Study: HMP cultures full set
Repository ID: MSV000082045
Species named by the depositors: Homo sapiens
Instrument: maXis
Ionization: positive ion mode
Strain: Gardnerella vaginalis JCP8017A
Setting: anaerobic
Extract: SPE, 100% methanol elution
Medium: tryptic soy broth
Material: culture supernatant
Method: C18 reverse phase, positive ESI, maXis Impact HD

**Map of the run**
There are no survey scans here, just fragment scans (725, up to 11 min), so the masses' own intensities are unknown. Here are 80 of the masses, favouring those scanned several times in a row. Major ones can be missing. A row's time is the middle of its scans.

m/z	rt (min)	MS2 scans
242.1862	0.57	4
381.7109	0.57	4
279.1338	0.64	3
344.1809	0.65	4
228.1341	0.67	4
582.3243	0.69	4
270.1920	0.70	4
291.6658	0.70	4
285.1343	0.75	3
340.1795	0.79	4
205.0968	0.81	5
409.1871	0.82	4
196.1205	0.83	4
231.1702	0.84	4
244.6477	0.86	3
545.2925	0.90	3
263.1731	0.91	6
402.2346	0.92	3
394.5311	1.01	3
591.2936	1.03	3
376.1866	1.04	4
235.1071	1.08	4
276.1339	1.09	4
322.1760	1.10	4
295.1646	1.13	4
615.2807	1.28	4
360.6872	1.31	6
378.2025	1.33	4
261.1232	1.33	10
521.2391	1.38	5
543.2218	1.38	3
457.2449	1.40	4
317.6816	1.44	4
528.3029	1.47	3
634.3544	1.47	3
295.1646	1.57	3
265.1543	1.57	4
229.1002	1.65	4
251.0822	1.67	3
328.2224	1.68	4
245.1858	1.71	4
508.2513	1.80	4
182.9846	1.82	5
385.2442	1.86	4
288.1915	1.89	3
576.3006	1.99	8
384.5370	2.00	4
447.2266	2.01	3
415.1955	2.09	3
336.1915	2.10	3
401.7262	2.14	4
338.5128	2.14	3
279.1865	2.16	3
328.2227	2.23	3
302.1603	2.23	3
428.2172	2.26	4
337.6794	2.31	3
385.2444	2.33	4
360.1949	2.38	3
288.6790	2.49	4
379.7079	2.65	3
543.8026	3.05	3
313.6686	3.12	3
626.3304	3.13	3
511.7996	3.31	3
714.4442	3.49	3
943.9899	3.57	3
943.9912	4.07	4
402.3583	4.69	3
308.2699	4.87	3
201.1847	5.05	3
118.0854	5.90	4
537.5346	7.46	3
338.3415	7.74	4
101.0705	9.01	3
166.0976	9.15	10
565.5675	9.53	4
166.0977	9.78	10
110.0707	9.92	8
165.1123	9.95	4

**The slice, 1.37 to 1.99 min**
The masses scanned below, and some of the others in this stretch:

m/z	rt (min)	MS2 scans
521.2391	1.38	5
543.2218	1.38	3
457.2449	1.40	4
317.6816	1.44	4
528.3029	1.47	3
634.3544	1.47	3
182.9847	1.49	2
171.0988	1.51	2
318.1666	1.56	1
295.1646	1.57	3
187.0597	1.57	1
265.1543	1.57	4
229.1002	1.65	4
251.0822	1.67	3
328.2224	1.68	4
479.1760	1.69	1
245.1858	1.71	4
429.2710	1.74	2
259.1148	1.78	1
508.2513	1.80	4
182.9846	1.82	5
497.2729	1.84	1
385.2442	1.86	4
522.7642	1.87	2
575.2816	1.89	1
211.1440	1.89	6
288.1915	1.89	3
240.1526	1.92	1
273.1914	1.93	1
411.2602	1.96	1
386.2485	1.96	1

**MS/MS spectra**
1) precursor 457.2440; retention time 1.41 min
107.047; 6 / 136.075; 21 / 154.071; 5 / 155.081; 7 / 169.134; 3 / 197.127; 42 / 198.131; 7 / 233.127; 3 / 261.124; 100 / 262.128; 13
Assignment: [M+H]+ of C24H32N4O5; a weak lead is Mabetailiamide, CC(C)C1NC(=O)C2CCCN2C(=O)C(Cc2ccc(O)cc2)NC(=O)C2CCCN2C1=O or something close to it. Class: Carboxylic acids and derivatives.
Fragment ions: 136.075: C8H10NO+; 154.071: C4H12NO5+; 155.081: C7H11N2O2+; 197.127: C10H17N2O2+; 261.124: C14H17N2O3+ (C10H16N2O2 lost)

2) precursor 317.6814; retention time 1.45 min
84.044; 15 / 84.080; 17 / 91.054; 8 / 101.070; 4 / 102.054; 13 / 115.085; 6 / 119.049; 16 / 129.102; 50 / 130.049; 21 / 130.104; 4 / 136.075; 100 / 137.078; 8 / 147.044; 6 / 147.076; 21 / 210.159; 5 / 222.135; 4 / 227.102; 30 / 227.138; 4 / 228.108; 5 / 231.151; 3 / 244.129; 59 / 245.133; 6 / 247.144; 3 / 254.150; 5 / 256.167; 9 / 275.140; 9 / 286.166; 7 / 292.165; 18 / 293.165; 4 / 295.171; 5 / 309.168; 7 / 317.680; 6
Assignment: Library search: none. No formula scored well. Fragments with one fitting formula: 115.085 C5H11N2O+, 102.054 C4H8NO2+, 91.054 C7H7+, 84.080 C5H10N+, 84.044 C4H6NO+. Commonly read as 84.080 (lysine or pipecolate immonium), 84.044 (glutamate or glutamine fragment), though other structures fit.

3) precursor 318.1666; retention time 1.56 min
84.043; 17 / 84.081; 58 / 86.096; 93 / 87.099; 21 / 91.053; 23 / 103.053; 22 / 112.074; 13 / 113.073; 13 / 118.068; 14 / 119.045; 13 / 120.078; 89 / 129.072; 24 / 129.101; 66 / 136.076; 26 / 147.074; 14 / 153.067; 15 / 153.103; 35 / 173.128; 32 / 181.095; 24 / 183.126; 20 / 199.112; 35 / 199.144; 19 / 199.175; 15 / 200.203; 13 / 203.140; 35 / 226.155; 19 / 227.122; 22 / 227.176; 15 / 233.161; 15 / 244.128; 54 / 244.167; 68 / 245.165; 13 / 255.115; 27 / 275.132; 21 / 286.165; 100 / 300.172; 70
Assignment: Best ion formula, uncertain: C13H24N3O6+. This scan alone may not settle the call.
Fragment ions: 84.043: C4H6NO+; 84.081: C5H10N+; 86.096: C5H12N+; 91.053: C7H7+; 103.053: C8H7+; 119.045: C3H7N2O3+ (C10H17NO3 lost); 129.101: C6H13N2O+ (C7H11NO5 lost); 136.076: C8H10NO+ (C5H14N2O5 lost); 153.103: C8H13N2O+ (C5H11NO5 lost); 173.128: C8H17N2O2+ (C5H7NO4 lost); 181.095: C9H13N2O2+ (C4H11NO4 lost); 199.144: C10H19N2O2+ (C3H5NO4 lost); 203.140: C12H17N3+•; 226.155: C11H20N3O2+ (C2H4O4 lost); 227.122: C7H19N2O6+ (C6H5N lost); 244.128: C10H18N3O4+ (C3H6O2 lost)

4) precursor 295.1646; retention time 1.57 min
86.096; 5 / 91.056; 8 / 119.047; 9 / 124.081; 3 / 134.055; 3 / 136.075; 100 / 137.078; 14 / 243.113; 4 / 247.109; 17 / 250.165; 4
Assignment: C15H23N2O4+; most likely C15H22N2O4 as [M+H]+. No structure assigned. Class: Carboxylic acids and derivatives. This scan alone may not settle the call.
Fragment ions: 86.096: C5H12N+; 136.075: C8H10NO+ (C7H13NO3 lost); 243.113: C14H15N2O2+
Candidates for C15H22N2O4 [M+H]+, with the chance of each: 6% H-Tyr-Ile-OH, CCC(C)C(NC(=O)C(N)Cc1ccc(O)cc1)C(=O)O; 4% H-Tyr-Leu-OH, CC(C)CC(NC(=O)C(N)Cc1ccc(O)cc1)C(=O)O; 90% not listed

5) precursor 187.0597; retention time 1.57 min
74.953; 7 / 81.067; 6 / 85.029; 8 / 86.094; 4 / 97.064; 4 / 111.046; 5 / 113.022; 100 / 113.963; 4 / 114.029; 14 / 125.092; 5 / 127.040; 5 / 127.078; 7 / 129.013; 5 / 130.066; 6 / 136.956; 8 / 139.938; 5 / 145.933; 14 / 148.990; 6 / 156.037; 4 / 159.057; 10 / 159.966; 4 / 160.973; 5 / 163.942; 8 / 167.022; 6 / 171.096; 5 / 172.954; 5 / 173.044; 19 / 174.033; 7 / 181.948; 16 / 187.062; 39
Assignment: C8H11O5+; most likely C8H10O5 as [M+H]+. No structure assigned.
Fragment ions: 97.064: C6H9O+ (C2H2O4 lost); 113.022: C5H5O3+ (C3H6O2 lost); 173.044: C7H9O5+ (CH2 lost)

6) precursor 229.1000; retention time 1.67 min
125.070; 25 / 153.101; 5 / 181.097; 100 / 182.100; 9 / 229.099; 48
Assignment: [M+H]+ of C10H16N2O2S; a weak lead is cyclo(methionylpropyl), CSCCC1NC(=O)C2CCCN2C1=O or something close to it.
Fragment ions: 125.070: C6H9N2O+ (C4H8OS lost); 153.101: C8H13N2O+ (C2H4OS lost); 181.097: C9H13N2O2+ (CH4S lost); 229.099: precursor

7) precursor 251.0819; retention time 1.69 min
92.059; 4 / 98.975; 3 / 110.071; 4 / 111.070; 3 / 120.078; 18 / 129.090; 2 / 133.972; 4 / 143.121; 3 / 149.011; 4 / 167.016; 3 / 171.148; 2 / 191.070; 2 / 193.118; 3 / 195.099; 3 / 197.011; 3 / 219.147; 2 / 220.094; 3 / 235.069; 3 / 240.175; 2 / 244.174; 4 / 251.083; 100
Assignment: Elutes with scan 6, and the two masses fit one molecule, C10H16N2O2S, as [M+H]+ there and [M+Na]+ here. That would make the ion C10H16N2NaO2S+.

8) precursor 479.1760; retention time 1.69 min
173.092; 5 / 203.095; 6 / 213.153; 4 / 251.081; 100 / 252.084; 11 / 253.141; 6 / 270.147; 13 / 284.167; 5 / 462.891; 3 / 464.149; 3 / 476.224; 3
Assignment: Elutes with scan 6, and the two masses fit one molecule, C10H16N2O2S, as [M+H]+ there and [2M+Na]+ here. [2M+Na]+ of C10H16N2O2S; a weak lead is cyclo(methionylpropyl), CSCCC1NC(=O)C2CCCN2C1=O or something close to it. This ion alone may not settle the call.
Fragment ions: 203.095: C7H15N4OS+; 284.167: C15H26NO2S+ (C5H6N3NaO2S lost)

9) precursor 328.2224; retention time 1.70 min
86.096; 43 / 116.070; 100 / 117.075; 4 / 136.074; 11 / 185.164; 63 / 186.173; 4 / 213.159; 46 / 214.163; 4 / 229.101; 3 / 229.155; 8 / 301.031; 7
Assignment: C16H30N3O4+; most likely C16H29N3O4 as [M+H]+. No structure assigned. Class: Carboxylic acids and derivatives.
Fragment ions: 86.096: C5H12N+; 116.070: C5H10NO2+; 136.074: C8H10NO+ (C8H20N2O3 lost); 185.164: C10H21N2O+ (C6H9NO3 lost); 213.159: C11H21N2O2+ (C5H9NO2 lost); 229.155: C11H21N2O3+ (C5H9NO lost)
Candidates for C16H29N3O4 [M+H]+, with the chance of each: 10% Ile-Val-Pro, CCC(C)C(N)C(=O)NC(C(=O)N1CCCC1C(=O)O)C(C)C; 8% Val-Ile-Pro, CCC(C)C(NC(=O)C(N)C(C)C)C(=O)N1CCCC1C(=O)O; 6% Leu-Val-Pro, CC(C)CC(N)C(=O)NC(C(=O)N1CCCC1C(=O)O)C(C)C; 4% Val-Leu-Pro, CC(C)CC(NC(=O)C(N)C(C)C)C(=O)N1CCCC1C(=O)O; 72% not listed

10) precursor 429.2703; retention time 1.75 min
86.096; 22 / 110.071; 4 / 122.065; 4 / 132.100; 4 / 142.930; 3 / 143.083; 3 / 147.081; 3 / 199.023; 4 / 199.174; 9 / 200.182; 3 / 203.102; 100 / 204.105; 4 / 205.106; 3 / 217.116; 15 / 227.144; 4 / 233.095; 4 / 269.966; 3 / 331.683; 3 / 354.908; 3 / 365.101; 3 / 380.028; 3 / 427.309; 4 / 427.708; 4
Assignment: Best ion formula, uncertain: C20H37N4O6+.
Fragment ions: 86.096: C5H12N+; 110.071: C5H8N3+; 203.102: C8H15N2O4+; 217.116: C9H17N2O4+

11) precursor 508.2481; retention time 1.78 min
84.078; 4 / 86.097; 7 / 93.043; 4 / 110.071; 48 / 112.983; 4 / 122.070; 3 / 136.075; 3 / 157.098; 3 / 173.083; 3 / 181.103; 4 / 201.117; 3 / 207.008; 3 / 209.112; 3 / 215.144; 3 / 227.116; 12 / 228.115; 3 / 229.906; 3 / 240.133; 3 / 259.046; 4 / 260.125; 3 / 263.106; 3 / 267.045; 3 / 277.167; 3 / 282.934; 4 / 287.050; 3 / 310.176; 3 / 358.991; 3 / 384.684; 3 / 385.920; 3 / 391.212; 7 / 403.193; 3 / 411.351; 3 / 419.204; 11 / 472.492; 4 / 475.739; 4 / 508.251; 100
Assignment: C22H34N7O7+; most likely C22H33N7O7 as [M+H]+. No structure assigned. This scan alone may not settle the call.
Fragment ions: 86.097: C5H12N+; 93.043: C5H5N2+; 110.071: C5H8N3+; 122.070: C6H8N3+; 136.075: C8H10NO+; 227.116: C14H15N2O+; 240.133: C11H18N3O3+; 259.046: C11H7N4O4+; 267.045: C8H7N6O5+; 277.167: C19H21N2+; 391.212: C21H25N7O+•; 419.204: C19H27N6O5+ (C3H7NO2 lost); 508.251: precursor

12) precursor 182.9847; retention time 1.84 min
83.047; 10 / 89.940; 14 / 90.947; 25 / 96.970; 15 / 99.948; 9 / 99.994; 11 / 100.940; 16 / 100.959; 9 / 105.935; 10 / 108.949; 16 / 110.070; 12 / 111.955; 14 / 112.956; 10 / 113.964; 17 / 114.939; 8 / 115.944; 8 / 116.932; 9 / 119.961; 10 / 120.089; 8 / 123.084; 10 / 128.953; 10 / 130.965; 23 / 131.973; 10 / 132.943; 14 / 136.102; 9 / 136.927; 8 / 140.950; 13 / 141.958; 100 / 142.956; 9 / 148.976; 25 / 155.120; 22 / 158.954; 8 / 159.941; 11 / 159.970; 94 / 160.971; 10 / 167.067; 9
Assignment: Likely inorganic or metal-containing ion. This scan alone may not settle the call.

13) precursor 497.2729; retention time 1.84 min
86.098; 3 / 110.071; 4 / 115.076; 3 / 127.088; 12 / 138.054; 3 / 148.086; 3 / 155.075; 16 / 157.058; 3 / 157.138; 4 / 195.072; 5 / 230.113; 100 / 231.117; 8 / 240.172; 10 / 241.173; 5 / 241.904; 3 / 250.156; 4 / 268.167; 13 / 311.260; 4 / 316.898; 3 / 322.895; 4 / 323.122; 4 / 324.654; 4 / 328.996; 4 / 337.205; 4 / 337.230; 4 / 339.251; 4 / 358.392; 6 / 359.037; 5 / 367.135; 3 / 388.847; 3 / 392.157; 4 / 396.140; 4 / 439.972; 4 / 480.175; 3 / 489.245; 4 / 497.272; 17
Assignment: C22H37N6O7+; most likely C22H36N6O7 as [M+H]+. No structure assigned. Class: Polypeptides. This scan alone may not settle the call.
Fragment ions: 195.072: C4H11N4O5+; 230.113: C9H16N3O4+; 323.122: C15H19N2O6+ (C7H18N4O lost); 337.205: C13H29N4O6+ (C9H8N2O lost); 497.272: precursor
Candidates for C22H36N6O7 [M+H]+, with the chance of each: 19% CCC(C)C(NC(=O)C1CCCN1C(=O)CN)C(=O)N1CCCC1C(=O)NC(CC(N)=O)C(=O)O; 3% CCC(C)C(NC(=O)CNC(=O)C1CCCN1)C(=O)N1CCCC1C(=O)NC(CC(N)=O)C(=O)O (in silico); 78% not listed

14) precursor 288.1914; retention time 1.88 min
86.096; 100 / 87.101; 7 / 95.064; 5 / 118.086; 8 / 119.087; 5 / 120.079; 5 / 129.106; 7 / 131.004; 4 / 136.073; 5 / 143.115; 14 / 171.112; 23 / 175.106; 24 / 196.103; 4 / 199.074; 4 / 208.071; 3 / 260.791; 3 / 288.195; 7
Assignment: C13H26N3O4+; most likely C13H25N3O4 as [M+H]+. No structure assigned. This scan alone may not settle the call.
Fragment ions: 86.096: C5H12N+; 118.086: C5H12NO2+ (C8H14N2O2 lost); 171.112: C8H15N2O2+ (C5H11NO2 lost)
Candidates for C13H25N3O4 [M+H]+, with the chance of each: 11% Gly-Val-Ile, CCC(C)C(NC(=O)C(NC(=O)CN)C(C)C)C(=O)O; 6% Gly-Val-Leu, CC(C)CC(NC(=O)C(NC(=O)CN)C(C)C)C(=O)O; 4% Gly-Ile-Val, CCC(C)C(NC(=O)CN)C(=O)NC(C(=O)O)C(C)C; 79% not listed

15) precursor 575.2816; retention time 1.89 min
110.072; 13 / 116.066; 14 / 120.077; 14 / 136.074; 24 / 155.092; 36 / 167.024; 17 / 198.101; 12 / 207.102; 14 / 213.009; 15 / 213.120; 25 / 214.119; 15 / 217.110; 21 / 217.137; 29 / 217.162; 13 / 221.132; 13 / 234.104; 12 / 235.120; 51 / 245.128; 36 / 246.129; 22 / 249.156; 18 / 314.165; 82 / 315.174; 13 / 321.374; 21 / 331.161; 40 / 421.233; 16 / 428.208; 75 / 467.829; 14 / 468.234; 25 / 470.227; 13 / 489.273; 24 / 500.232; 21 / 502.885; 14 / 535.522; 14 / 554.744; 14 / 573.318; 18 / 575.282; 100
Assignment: Best ion formula, uncertain: C27H39N6O8+. This scan alone may not settle the call.
Fragment ions: 120.077: C3H10N3O2+; 155.092: C6H11N4O+; 198.101: C12H12N3+; 207.102: C12H15O3+; 213.120: C8H15N5O2+•; 217.110: C13H15NO2+•; 221.132: C17H17+; 234.104: C17H14O+•; 235.120: C16H15N2+; 245.128: C14H17N2O2+; 249.156: C9H21N4O4+; 468.234: C22H34N3O8+ (C5H5N3 lost); 470.227: C25H32N3O6+ (C2H7N3O2 lost); 500.232: C24H32N6O6+•; 575.282: precursor
Candidates for C27H38N6O8 [M+H]+, with the chance of each: 21% NC(=O)CCC(NC(=O)C1CCCN1C(=O)C1CCCN1C(=O)C(N)Cc1ccccc1)C(=O)NC(CO)C(=O)O; 79% not listed

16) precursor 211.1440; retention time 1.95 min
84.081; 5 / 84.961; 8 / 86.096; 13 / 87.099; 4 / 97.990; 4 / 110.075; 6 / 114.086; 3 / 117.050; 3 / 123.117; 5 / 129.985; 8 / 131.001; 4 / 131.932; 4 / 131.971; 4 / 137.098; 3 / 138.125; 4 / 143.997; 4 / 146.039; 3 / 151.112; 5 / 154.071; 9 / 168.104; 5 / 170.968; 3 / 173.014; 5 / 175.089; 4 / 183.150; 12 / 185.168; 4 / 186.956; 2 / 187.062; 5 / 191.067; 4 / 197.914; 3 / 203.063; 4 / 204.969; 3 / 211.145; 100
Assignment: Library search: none. No formula scored well. Fragments with one fitting formula: 151.112 C10H15O+, 123.117 C9H15+, 86.096 C5H12N+, 84.081 C5H10N+. Commonly read as 86.096 (leucine or isoleucine immonium), 84.081 (lysine or pipecolate immonium), though other structures fit.

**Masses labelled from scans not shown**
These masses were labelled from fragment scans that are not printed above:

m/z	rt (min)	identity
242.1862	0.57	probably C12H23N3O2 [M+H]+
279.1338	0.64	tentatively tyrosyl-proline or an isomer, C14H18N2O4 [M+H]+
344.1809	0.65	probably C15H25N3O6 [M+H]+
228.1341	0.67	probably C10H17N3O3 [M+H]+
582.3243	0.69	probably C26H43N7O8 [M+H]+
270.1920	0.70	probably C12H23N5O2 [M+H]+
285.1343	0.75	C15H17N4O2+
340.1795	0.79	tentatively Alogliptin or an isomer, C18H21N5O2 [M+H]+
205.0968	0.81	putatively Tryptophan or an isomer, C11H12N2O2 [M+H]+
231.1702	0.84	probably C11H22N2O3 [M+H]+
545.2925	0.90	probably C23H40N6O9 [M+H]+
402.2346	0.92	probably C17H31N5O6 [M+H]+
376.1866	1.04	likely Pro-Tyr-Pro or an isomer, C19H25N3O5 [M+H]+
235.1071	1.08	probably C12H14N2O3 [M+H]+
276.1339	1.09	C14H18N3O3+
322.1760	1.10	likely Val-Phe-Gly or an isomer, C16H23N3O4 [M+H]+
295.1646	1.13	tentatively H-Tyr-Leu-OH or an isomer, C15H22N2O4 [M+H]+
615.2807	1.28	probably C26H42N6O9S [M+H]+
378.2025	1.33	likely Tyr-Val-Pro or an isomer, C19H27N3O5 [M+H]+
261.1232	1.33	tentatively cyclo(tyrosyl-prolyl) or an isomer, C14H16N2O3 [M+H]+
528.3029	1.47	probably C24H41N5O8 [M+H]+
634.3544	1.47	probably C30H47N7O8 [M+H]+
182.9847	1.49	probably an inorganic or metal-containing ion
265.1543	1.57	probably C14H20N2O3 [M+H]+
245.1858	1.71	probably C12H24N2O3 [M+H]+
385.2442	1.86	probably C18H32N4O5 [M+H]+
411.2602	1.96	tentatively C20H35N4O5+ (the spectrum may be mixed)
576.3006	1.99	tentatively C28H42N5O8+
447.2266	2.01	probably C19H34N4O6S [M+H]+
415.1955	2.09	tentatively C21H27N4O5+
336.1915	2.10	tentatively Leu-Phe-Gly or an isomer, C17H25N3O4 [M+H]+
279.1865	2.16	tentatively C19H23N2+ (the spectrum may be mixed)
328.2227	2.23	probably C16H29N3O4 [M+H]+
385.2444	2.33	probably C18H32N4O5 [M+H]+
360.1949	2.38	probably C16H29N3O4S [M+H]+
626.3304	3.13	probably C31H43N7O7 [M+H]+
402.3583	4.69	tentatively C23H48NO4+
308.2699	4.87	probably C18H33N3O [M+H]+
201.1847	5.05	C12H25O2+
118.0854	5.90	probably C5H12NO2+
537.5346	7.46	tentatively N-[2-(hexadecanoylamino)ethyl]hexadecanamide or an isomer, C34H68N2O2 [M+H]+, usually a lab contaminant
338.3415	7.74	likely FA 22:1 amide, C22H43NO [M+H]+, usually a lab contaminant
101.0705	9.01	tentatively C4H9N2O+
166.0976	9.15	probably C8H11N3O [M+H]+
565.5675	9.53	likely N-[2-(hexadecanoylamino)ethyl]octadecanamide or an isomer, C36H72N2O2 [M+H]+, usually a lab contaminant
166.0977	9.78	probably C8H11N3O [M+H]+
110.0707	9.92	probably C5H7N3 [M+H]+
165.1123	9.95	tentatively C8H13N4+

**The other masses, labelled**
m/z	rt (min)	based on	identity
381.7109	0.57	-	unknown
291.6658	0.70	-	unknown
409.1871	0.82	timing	probably [2M+H]+ of the molecule that gives 205.0968 (putatively Tryptophan or an isomer)
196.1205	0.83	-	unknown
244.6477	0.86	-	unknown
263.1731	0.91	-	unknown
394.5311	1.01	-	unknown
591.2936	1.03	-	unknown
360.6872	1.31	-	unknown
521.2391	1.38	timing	probably [2M+H]+ of the molecule that gives 261.1232 (tentatively cyclo(tyrosyl-prolyl) or an isomer)
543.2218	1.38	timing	probably [2M+Na]+ of the molecule that gives 261.1232 (tentatively cyclo(tyrosyl-prolyl) or an isomer)
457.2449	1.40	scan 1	tentatively Mabetailiamide or an isomer, C24H32N4O5 [M+H]+
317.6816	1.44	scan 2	unknown
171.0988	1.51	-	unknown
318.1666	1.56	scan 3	tentatively C13H24N3O6+
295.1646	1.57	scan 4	probably C15H22N2O4 [M+H]+
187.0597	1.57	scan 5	probably C8H10O5 [M+H]+
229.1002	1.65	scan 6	tentatively cyclo(methionylpropyl) or an isomer, C10H16N2O2S [M+H]+
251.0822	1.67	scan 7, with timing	probably [M+Na]+ of the molecule that gives 229.1002 (tentatively cyclo(methionylpropyl) or an isomer)
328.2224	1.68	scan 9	probably C16H29N3O4 [M+H]+
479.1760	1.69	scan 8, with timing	probably [2M+Na]+ of the molecule that gives 229.1002 (tentatively cyclo(methionylpropyl) or an isomer)
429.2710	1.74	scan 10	tentatively C20H37N4O6+
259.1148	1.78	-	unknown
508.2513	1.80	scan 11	probably C22H33N7O7 [M+H]+
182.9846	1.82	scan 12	probably an inorganic or metal-containing ion
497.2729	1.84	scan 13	probably C22H36N6O7 [M+H]+
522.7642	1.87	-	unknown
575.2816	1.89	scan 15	tentatively C27H39N6O8+
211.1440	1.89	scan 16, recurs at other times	unknown (perhaps background, or a peak's tail)
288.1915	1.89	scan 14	probably C13H25N3O4 [M+H]+
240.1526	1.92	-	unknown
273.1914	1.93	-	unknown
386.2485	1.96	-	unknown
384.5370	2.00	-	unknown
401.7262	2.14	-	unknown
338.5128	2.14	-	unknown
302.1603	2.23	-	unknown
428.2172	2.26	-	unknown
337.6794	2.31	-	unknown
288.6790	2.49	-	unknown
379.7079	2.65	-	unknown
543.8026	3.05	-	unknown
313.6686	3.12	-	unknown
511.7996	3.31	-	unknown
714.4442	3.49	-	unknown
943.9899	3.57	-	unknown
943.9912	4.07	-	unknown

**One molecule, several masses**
- At 0.81 min, 2 masses probably come from one molecule, putatively Tryptophan or an isomer (C11H12N2O2): 205.0968 [M+H]+ and 409.1871 [2M+H]+.
- At 1.33 min, 3 masses probably come from one molecule, tentatively cyclo(tyrosyl-prolyl) or an isomer (C14H16N2O3): 261.1232 [M+H]+, 521.2391 [2M+H]+ and 543.2218 [2M+Na]+.
- At 1.65 min, 3 masses probably come from one molecule, tentatively cyclo(methionylpropyl) or an isomer (C10H16N2O2S): 229.1002 [M+H]+, 251.0822 [M+Na]+ and 479.1760 [2M+Na]+.